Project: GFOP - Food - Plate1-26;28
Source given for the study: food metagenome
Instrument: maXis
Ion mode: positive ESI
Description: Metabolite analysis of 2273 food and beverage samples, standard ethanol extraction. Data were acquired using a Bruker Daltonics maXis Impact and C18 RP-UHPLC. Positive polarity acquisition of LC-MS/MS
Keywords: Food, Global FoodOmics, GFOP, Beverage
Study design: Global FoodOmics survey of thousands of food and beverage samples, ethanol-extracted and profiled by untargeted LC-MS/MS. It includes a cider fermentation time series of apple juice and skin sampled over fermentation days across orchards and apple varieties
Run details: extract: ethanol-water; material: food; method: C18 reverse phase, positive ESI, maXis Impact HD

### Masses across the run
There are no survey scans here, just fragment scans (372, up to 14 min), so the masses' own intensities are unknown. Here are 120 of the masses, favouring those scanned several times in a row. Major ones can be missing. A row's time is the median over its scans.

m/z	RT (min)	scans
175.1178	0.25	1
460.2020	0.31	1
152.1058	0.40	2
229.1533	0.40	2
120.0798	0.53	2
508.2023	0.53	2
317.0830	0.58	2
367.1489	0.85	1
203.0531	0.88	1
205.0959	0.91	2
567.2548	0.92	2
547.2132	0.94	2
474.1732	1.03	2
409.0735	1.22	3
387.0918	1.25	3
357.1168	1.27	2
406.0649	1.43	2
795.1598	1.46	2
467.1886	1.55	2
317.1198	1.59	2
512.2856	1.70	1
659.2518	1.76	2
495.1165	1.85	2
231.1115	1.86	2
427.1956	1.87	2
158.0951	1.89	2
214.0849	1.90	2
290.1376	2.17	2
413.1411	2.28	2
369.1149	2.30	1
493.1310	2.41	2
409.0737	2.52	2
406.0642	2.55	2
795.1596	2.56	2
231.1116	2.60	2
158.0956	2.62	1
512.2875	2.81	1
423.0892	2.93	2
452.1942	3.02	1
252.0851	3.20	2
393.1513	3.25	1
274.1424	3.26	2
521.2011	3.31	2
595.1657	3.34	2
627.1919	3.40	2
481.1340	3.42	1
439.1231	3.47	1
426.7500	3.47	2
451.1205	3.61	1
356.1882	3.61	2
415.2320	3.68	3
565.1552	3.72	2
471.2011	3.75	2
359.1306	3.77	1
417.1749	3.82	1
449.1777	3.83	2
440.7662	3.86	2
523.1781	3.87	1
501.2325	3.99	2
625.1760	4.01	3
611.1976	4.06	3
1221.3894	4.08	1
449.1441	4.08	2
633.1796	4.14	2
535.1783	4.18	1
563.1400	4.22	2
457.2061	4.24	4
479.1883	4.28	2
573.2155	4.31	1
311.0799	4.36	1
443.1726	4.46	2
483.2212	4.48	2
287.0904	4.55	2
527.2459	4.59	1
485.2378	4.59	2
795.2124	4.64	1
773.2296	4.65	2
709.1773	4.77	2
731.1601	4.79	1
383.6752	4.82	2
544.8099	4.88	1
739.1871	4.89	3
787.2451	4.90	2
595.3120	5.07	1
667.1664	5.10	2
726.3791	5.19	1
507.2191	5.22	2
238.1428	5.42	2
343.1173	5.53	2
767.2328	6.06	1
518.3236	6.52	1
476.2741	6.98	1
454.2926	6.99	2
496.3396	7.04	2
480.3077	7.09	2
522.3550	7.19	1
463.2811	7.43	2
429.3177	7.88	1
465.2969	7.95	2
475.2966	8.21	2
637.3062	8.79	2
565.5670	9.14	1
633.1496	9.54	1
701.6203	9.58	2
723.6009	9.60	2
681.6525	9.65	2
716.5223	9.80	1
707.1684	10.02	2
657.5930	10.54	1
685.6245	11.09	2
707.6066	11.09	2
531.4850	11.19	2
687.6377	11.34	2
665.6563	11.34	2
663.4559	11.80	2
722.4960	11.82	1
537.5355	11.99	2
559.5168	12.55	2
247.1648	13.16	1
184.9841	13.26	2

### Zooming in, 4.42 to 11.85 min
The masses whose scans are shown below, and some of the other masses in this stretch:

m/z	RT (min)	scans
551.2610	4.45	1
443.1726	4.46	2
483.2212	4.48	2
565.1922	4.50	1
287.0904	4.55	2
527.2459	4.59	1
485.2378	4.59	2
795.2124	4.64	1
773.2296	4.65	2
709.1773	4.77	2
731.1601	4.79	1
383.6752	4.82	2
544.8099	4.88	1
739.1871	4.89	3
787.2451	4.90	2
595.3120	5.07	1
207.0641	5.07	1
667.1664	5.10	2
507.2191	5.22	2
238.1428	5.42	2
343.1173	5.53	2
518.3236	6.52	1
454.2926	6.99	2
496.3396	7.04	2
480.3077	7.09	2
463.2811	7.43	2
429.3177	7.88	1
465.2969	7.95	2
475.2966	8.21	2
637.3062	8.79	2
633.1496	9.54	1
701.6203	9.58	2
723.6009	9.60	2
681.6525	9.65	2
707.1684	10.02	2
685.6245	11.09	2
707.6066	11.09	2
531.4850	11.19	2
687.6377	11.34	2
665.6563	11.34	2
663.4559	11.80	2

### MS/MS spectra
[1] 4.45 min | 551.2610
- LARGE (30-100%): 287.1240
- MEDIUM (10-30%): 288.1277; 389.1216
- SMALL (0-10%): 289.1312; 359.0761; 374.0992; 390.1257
Tentative composition C30H40NaO8+. Estimated probability 0.87.
Peak assignments: 389.1216 C20H21O8+; 359.0761 C18H15O8+

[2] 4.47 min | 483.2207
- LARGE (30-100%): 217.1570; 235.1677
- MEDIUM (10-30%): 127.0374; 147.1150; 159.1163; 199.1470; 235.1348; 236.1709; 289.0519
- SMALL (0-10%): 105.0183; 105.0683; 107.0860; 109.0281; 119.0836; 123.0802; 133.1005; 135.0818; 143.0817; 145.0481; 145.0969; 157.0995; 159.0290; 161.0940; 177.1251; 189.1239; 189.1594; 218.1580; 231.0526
C24H35O10+; most likely C24H34O10 as [M+H]+. No structure assigned. Estimated probability 0.93.
Peak assignments: 289.0519 C11H13O9+; 235.1677 C15H23O2+; 217.1570 C15H21O+; 199.1470 C15H19+; 177.1251 C12H17O+; 161.0940 C11H13O+; 159.1163 C12H15+; 159.0290 C6H7O5+; 157.0995 C12H13+; 147.1150 C11H15+; 145.0481 C6H9O4+; 133.1005 C10H13+; 127.0374 C6H7O3+; 123.0802 C8H11O+; 119.0836 C9H11+; 109.0281 C6H5O2+; 107.0860 C8H11+; 105.0683 C8H9+; 105.0183 C3H5O4+

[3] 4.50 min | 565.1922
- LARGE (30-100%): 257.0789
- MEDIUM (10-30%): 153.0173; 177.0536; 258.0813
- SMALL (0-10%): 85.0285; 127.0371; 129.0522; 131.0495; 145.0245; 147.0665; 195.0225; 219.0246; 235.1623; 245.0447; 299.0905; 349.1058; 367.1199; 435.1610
[M+H]+ of C27H32O13; a weak lead is CC1OC(OCC2OC(Oc3cc(O)c4c(c3)OC(c3ccccc3)CC4=O)C(O)C(O)C2O)C(O)C(O)C1O or something close to it. Estimated probability 0.52. Likely class: Flavonoids.
Peak assignments: 299.0905 C17H15O5+; 257.0789 C15H13O4+; 177.0536 C10H9O3+; 153.0173 C7H5O4+; 85.0285 C4H5O2+
Possible structures for C27H32O13 [M+H]+ (probability): CC1OC(OCC2OC(Oc3cc(O)c4c(c3)OC(c3ccccc3)CC4=O)C(O)C(O)C2O)C(O)C(O)C1O (24%); Pinocembrin 7-rhamnosylglucoside, CC1OC(OC2C(Oc3cc(O)c4c(c3)OC(c3ccccc3)CC4=O)OC(CO)C(O)C2O)C(O)C(O)C1O (17%); CC1OC(OC2C(O)C(CO)OC(Oc3cc(O)c4c(c3)OC(c3ccccc3)CC4=O)C2O)C(O)C(O)C1O (4%); none of these (55%)

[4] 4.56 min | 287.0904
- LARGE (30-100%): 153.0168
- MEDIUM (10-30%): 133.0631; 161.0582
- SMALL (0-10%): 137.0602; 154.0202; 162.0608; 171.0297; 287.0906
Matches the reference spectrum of isosakuranetin. Formula C16H14O5, ion [M+H]+, structure COc1ccc(C2CC(=O)c3c(O)cc(O)cc3O2)cc1. A positional isomer or stereoisomer could give the same spectrum. (Phenylpropanoids and polyketides / Flavonoids).
Peak assignments: 287.0906 C16H15O5+ (precursor); 161.0582 C10H9O2+; 153.0168 C7H5O4+; 137.0602 C8H9O2+; 133.0631 C9H9O+

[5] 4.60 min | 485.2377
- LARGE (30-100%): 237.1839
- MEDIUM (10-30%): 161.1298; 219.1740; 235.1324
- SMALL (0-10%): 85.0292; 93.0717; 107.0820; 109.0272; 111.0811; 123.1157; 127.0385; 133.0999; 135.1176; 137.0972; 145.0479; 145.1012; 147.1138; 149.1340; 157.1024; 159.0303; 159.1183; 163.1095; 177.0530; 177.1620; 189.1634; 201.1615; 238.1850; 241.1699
The ion is C24H37O10+. Estimated probability 0.99. Likely class: Prenol lipids.
Peak assignments: 237.1839 C15H25O2+; 235.1324 C14H19O3+; 219.1740 C15H23O+; 201.1615 C15H21+; 189.1634 C14H21+; 177.0530 C10H9O3+; 145.1012 C11H13+; 145.0479 C6H9O4+; 133.0999 C10H13+; 127.0385 C6H7O3+; 123.1157 C9H15+; 109.0272 C6H5O2+

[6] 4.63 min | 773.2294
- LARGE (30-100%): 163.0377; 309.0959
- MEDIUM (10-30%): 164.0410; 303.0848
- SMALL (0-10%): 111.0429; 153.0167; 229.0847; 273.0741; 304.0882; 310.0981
[M+H]+ of C37H40O18; a weak lead is COc1ccc(C2CC(=O)c3c(O)cc(OC4OC(COC5OC(C)C(O)C(O)C5O)C(O)C(OC(=O)C=Cc5ccc(O)c(O)c5)C4O)cc3O2)cc1O or something close to it. Estimated probability 0.51.
Peak assignments: 309.0959 C15H17O7+; 303.0848 C16H15O6+; 273.0741 C15H13O5+; 229.0847 C14H13O3+; 163.0377 C9H7O3+

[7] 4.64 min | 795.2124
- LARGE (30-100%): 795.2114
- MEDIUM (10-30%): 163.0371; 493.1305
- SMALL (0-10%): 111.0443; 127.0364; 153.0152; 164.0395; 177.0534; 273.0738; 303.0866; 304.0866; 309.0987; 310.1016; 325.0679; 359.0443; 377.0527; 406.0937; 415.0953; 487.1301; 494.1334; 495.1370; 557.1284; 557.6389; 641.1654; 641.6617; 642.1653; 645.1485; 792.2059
Appears at about the same time as scan 6, and together they fit one molecule, C37H40O18, as [M+H]+ there and [M+Na]+ here. The ion is then C37H40NaO18+.
Peak assignments: 795.2114 C37H40NaO18+ (precursor); 645.1485 C32H30NaO13+; 303.0866 C16H15O6+; 177.0534 C10H9O3+; 163.0371 C9H7O3+; 153.0152 C5H6NaO4+; 127.0364 C4H8NaO3+; 111.0443 C6H7O2+

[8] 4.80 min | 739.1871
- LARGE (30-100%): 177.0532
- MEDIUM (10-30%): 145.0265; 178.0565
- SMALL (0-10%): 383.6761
Tentative composition C36H35O17+. Estimated probability 0.62.
Peak assignments: 177.0532 C10H9O3+; 145.0265 C9H5O2+

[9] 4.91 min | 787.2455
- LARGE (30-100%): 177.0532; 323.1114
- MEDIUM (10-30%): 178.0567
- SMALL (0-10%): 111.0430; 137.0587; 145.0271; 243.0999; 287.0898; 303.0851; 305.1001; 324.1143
The ion is C38H43O18+. Estimated probability 0.98. Likely class: Flavonoids.
Peak assignments: 323.1114 C16H19O7+; 305.1001 C16H17O6+; 303.0851 C16H15O6+; 287.0898 C16H15O5+; 177.0532 C10H9O3+; 145.0271 C9H5O2+

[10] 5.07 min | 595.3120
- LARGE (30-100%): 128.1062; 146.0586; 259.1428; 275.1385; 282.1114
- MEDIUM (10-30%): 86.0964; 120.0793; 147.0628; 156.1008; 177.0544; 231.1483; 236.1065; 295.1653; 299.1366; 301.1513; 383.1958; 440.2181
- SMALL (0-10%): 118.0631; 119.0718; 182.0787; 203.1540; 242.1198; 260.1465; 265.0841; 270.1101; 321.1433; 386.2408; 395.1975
Tentative composition C32H43N4O7+. Estimated probability 0.59.
Peak assignments: 386.2408 C22H32N3O3+; 321.1433 C16H21N2O5+; 299.1366 C17H19N2O3+; 282.1114 C17H16NO3+; 275.1385 C15H19N2O3+; 270.1101 C16H16NO3+; 265.0841 C17H13O3+; 259.1428 C15H19N2O2+; 236.1065 C16H14NO+; 231.1483 C14H19N2O+; 203.1540 C13H19N2+; 177.0544 C10H9O3+; 156.1008 C8H14NO2+; 146.0586 C9H8NO+; 128.1062 C7H14NO+; 120.0793 C8H10N+; 118.0631 C8H8N+; 86.0964 C5H12N+

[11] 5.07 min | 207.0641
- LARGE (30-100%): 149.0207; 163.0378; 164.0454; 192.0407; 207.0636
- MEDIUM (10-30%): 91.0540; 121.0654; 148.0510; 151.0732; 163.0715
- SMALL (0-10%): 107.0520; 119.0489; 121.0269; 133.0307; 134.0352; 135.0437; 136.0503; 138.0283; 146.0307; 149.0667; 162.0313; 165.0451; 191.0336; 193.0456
[M+H]+ of C11H10O4, probably Citropten, COc1cc(OC)c2ccc(=O)oc2c1. Estimated probability 0.82.
Peak assignments: 207.0636 C11H11O4+ (precursor); 191.0336 C10H7O4+ (CH4 lost); 163.0378 C9H7O3+ (C2H4O lost); 151.0732 C9H11O2+ (C2O2 lost); 135.0437 C8H7O2+ (C3H4O2 lost); 121.0654 C8H9O+ (C3H2O3 lost); 121.0269 C7H5O2+ (C4H6O2 lost); 119.0489 C8H7O+ (C3H4O3 lost); 91.0540 C7H7+
Possible structures for C11H10O4 [M+H]+ (probability): Citropten, COc1cc(OC)c2ccc(=O)oc2c1 (82%); none of these (18%)

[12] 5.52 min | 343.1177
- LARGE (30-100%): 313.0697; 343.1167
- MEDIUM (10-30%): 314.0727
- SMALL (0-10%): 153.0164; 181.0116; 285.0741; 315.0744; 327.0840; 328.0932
[M+H]+ of 6-Demethoxytangeretin (C19H18O6); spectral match. COc1ccc(-c2cc(=O)c3c(OC)cc(OC)c(OC)c3o2)cc1. Compound class: Flavonoids.
Peak assignments: 343.1167 C19H19O6+ (precursor); 327.0840 C18H15O6+ (CH4 lost); 313.0697 C17H13O6+ (C2H6 lost); 285.0741 C16H13O5+ (C3H6O lost); 181.0116 C8H5O5+; 153.0164 C7H5O4+

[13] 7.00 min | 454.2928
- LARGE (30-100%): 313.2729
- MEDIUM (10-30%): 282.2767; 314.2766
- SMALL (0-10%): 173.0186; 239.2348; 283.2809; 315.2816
lysophosphatidylethanolamine; LPE 16:0; C21H44NO7P; [M+H]+.
Peak assignments: 313.2729 C19H37O3+; 282.2767 C18H36NO+; 239.2348 C16H31O+

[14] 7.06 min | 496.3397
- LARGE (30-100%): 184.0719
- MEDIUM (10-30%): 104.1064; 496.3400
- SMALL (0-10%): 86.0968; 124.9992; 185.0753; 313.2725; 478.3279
Level 3: LPC 16:0 | C24H50NO7P | [M+H]+. The spectrum gives chain length, not branching or attachment site.
Peak assignments: 496.3400 C24H51NO7P+ (precursor); 313.2725 C19H37O3+; 184.0719 C5H15NO4P+; 124.9992 C2H6O4P+; 104.1064 C5H14NO+; 86.0968 C5H12N+

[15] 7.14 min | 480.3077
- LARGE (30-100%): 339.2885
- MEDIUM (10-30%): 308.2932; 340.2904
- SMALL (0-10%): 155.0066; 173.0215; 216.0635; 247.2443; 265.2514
Lipid: LPE 18:1 (C23H46NO7P, [M+H]+). Double-bond position and branching are not determined.
Peak assignments: 339.2885 C21H39O3+; 308.2932 C20H38NO+; 265.2514 C18H33O+

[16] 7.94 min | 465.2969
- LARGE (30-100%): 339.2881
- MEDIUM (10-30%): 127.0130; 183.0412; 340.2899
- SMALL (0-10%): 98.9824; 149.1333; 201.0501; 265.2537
C23H46O7P+; most likely C23H45O7P as [M+H]+. No structure assigned. Estimated probability 0.98. Likely class: Glycerophospholipids.
Peak assignments: 339.2881 C21H39O3+; 201.0501 C5H14O6P+; 183.0412 C5H12O5P+; 98.9824 H4O4P+
Possible structures for C23H45O7P [M+H]+ (probability): CCCCCCCCC=CCCCCCCCC(=O)OCC(O)COP(=O)(O)OCC (48%); CCCCCCCCC=CCCCCCCCC(=O)OCC(O)COP(=O)(OC)OC (19%); none of these (33%)

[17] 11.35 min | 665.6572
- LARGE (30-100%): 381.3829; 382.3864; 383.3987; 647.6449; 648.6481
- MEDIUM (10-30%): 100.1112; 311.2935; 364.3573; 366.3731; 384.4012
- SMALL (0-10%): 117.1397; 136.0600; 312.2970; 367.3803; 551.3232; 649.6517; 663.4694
C42H85N2O3+; most likely C42H84N2O3 as [M+H]+. No structure assigned. Estimated probability 0.99. Likely class: Fatty Acyls.
Peak assignments: 647.6449 C42H83N2O2+ (H2O lost); 383.3987 C24H51N2O+; 381.3829 C24H49N2O+; 366.3731 C24H48NO+; 364.3573 C24H46NO+; 311.2935 C20H39O2+; 100.1112 C6H14N+
Possible structures for C42H84N2O3 [M+H]+ (probability): CCCCCCCCCCCCCCCCCC(=O)NCCCCCCNC(=O)CCCCCCCCCCC(O)CCCCCC (in silico) (19%); none of these (81%)

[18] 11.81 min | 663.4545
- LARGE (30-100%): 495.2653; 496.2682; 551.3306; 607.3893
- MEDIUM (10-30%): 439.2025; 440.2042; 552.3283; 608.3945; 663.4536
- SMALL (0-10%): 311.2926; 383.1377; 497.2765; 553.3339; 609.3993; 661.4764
Level 2: Tris(2,4-di-tert-butylphenyl)phosphate | C42H63O4P | [M+H]+ | CC(C)(C)c1ccc(OP(=O)(Oc2ccc(C(C)(C)C)cc2C(C)(C)C)Oc2ccc(C(C)(C)C)cc2C(C)(C)C)c(C(C)(C)C)c1. Belongs to Organic phosphoric acids and derivatives.
Peak assignments: 663.4536 C42H64O4P+ (precursor); 607.3893 C38H56O4P+ (C4H8 lost); 497.2765 C30H42O4P+; 495.2653 C30H40O4P+; 439.2025 C26H32O4P+; 383.1377 C22H24O4P+

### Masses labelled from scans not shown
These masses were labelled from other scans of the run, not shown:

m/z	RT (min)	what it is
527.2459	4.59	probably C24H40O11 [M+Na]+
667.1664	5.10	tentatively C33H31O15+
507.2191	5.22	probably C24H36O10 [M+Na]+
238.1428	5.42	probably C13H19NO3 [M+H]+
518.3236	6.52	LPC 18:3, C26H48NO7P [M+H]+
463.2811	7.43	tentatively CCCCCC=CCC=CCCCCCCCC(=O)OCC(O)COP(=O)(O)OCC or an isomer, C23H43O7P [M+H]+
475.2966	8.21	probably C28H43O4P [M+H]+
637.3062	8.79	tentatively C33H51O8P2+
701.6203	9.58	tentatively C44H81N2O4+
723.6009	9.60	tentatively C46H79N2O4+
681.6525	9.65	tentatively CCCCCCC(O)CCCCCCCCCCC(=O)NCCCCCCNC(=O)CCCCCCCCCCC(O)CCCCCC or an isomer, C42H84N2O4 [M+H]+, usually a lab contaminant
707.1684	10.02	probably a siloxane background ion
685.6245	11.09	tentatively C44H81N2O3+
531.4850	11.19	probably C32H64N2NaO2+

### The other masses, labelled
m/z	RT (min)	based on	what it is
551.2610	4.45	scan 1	tentatively C30H40NaO8+
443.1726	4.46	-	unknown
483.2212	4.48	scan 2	probably C24H34O10 [M+H]+
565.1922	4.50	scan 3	tentatively CC1OC(OCC2OC(Oc3cc(O)c4c(c3)OC(c3ccccc3)CC4=O)C(O)C(O)C2O)C(O)C(O)C1O or an isomer, C27H32O13 [M+H]+
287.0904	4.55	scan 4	putatively isosakuranetin, C16H14O5 [M+H]+
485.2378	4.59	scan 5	C24H37O10+
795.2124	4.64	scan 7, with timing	probably [M+Na]+ of the molecule that gives 773.2296 (C37H40O18)
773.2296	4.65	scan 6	tentatively COc1ccc(C2CC(=O)c3c(O)cc(OC4OC(COC5OC(C)C(O)C(O)C5O)C(O)C(OC(=O)C=Cc5ccc(O)c(O)c5)C4O)cc3O2)cc1O or an isomer, C37H40O18 [M+H]+
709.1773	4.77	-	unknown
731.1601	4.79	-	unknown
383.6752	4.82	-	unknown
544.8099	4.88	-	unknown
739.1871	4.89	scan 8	tentatively C36H35O17+
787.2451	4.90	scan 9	C38H43O18+
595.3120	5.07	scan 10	tentatively C32H43N4O7+
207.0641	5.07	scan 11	likely Citropten, C11H10O4 [M+H]+
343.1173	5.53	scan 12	putatively 6-Demethoxytangeretin, C19H18O6 [M+H]+
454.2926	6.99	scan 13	LPE 16:0, C21H44NO7P [M+H]+
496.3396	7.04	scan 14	LPC 16:0, C24H50NO7P [M+H]+
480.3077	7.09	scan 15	LPE 18:1, C23H46NO7P [M+H]+
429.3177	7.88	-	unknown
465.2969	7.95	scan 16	probably C23H45O7P [M+H]+
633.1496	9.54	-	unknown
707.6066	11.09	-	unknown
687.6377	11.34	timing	probably [M+Na]+ of the molecule that gives 665.6563 (C42H84N2O3)
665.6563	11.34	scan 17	probably C42H84N2O3 [M+H]+
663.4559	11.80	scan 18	putatively Tris(2,4-di-tert-butylphenyl)phosphate, C42H63O4P [M+H]+, usually a lab contaminant

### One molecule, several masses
- At 4.65 min, 2 masses probably come from one molecule, tentatively COc1ccc(C2CC(=O)c3c(O)cc(OC4OC(COC5OC(C)C(O)C(O)C5O)C(O)C(OC(=O)C=Cc5ccc(O)c(O)c5)C4O)cc3O2)cc1O or an isomer (C37H40O18): 773.2296 [M+H]+ and 795.2124 [M+Na]+.
- At 11.34 min, 2 masses probably come from one molecule, C42H84N2O3: 665.6563 [M+H]+ and 687.6377 [M+Na]+.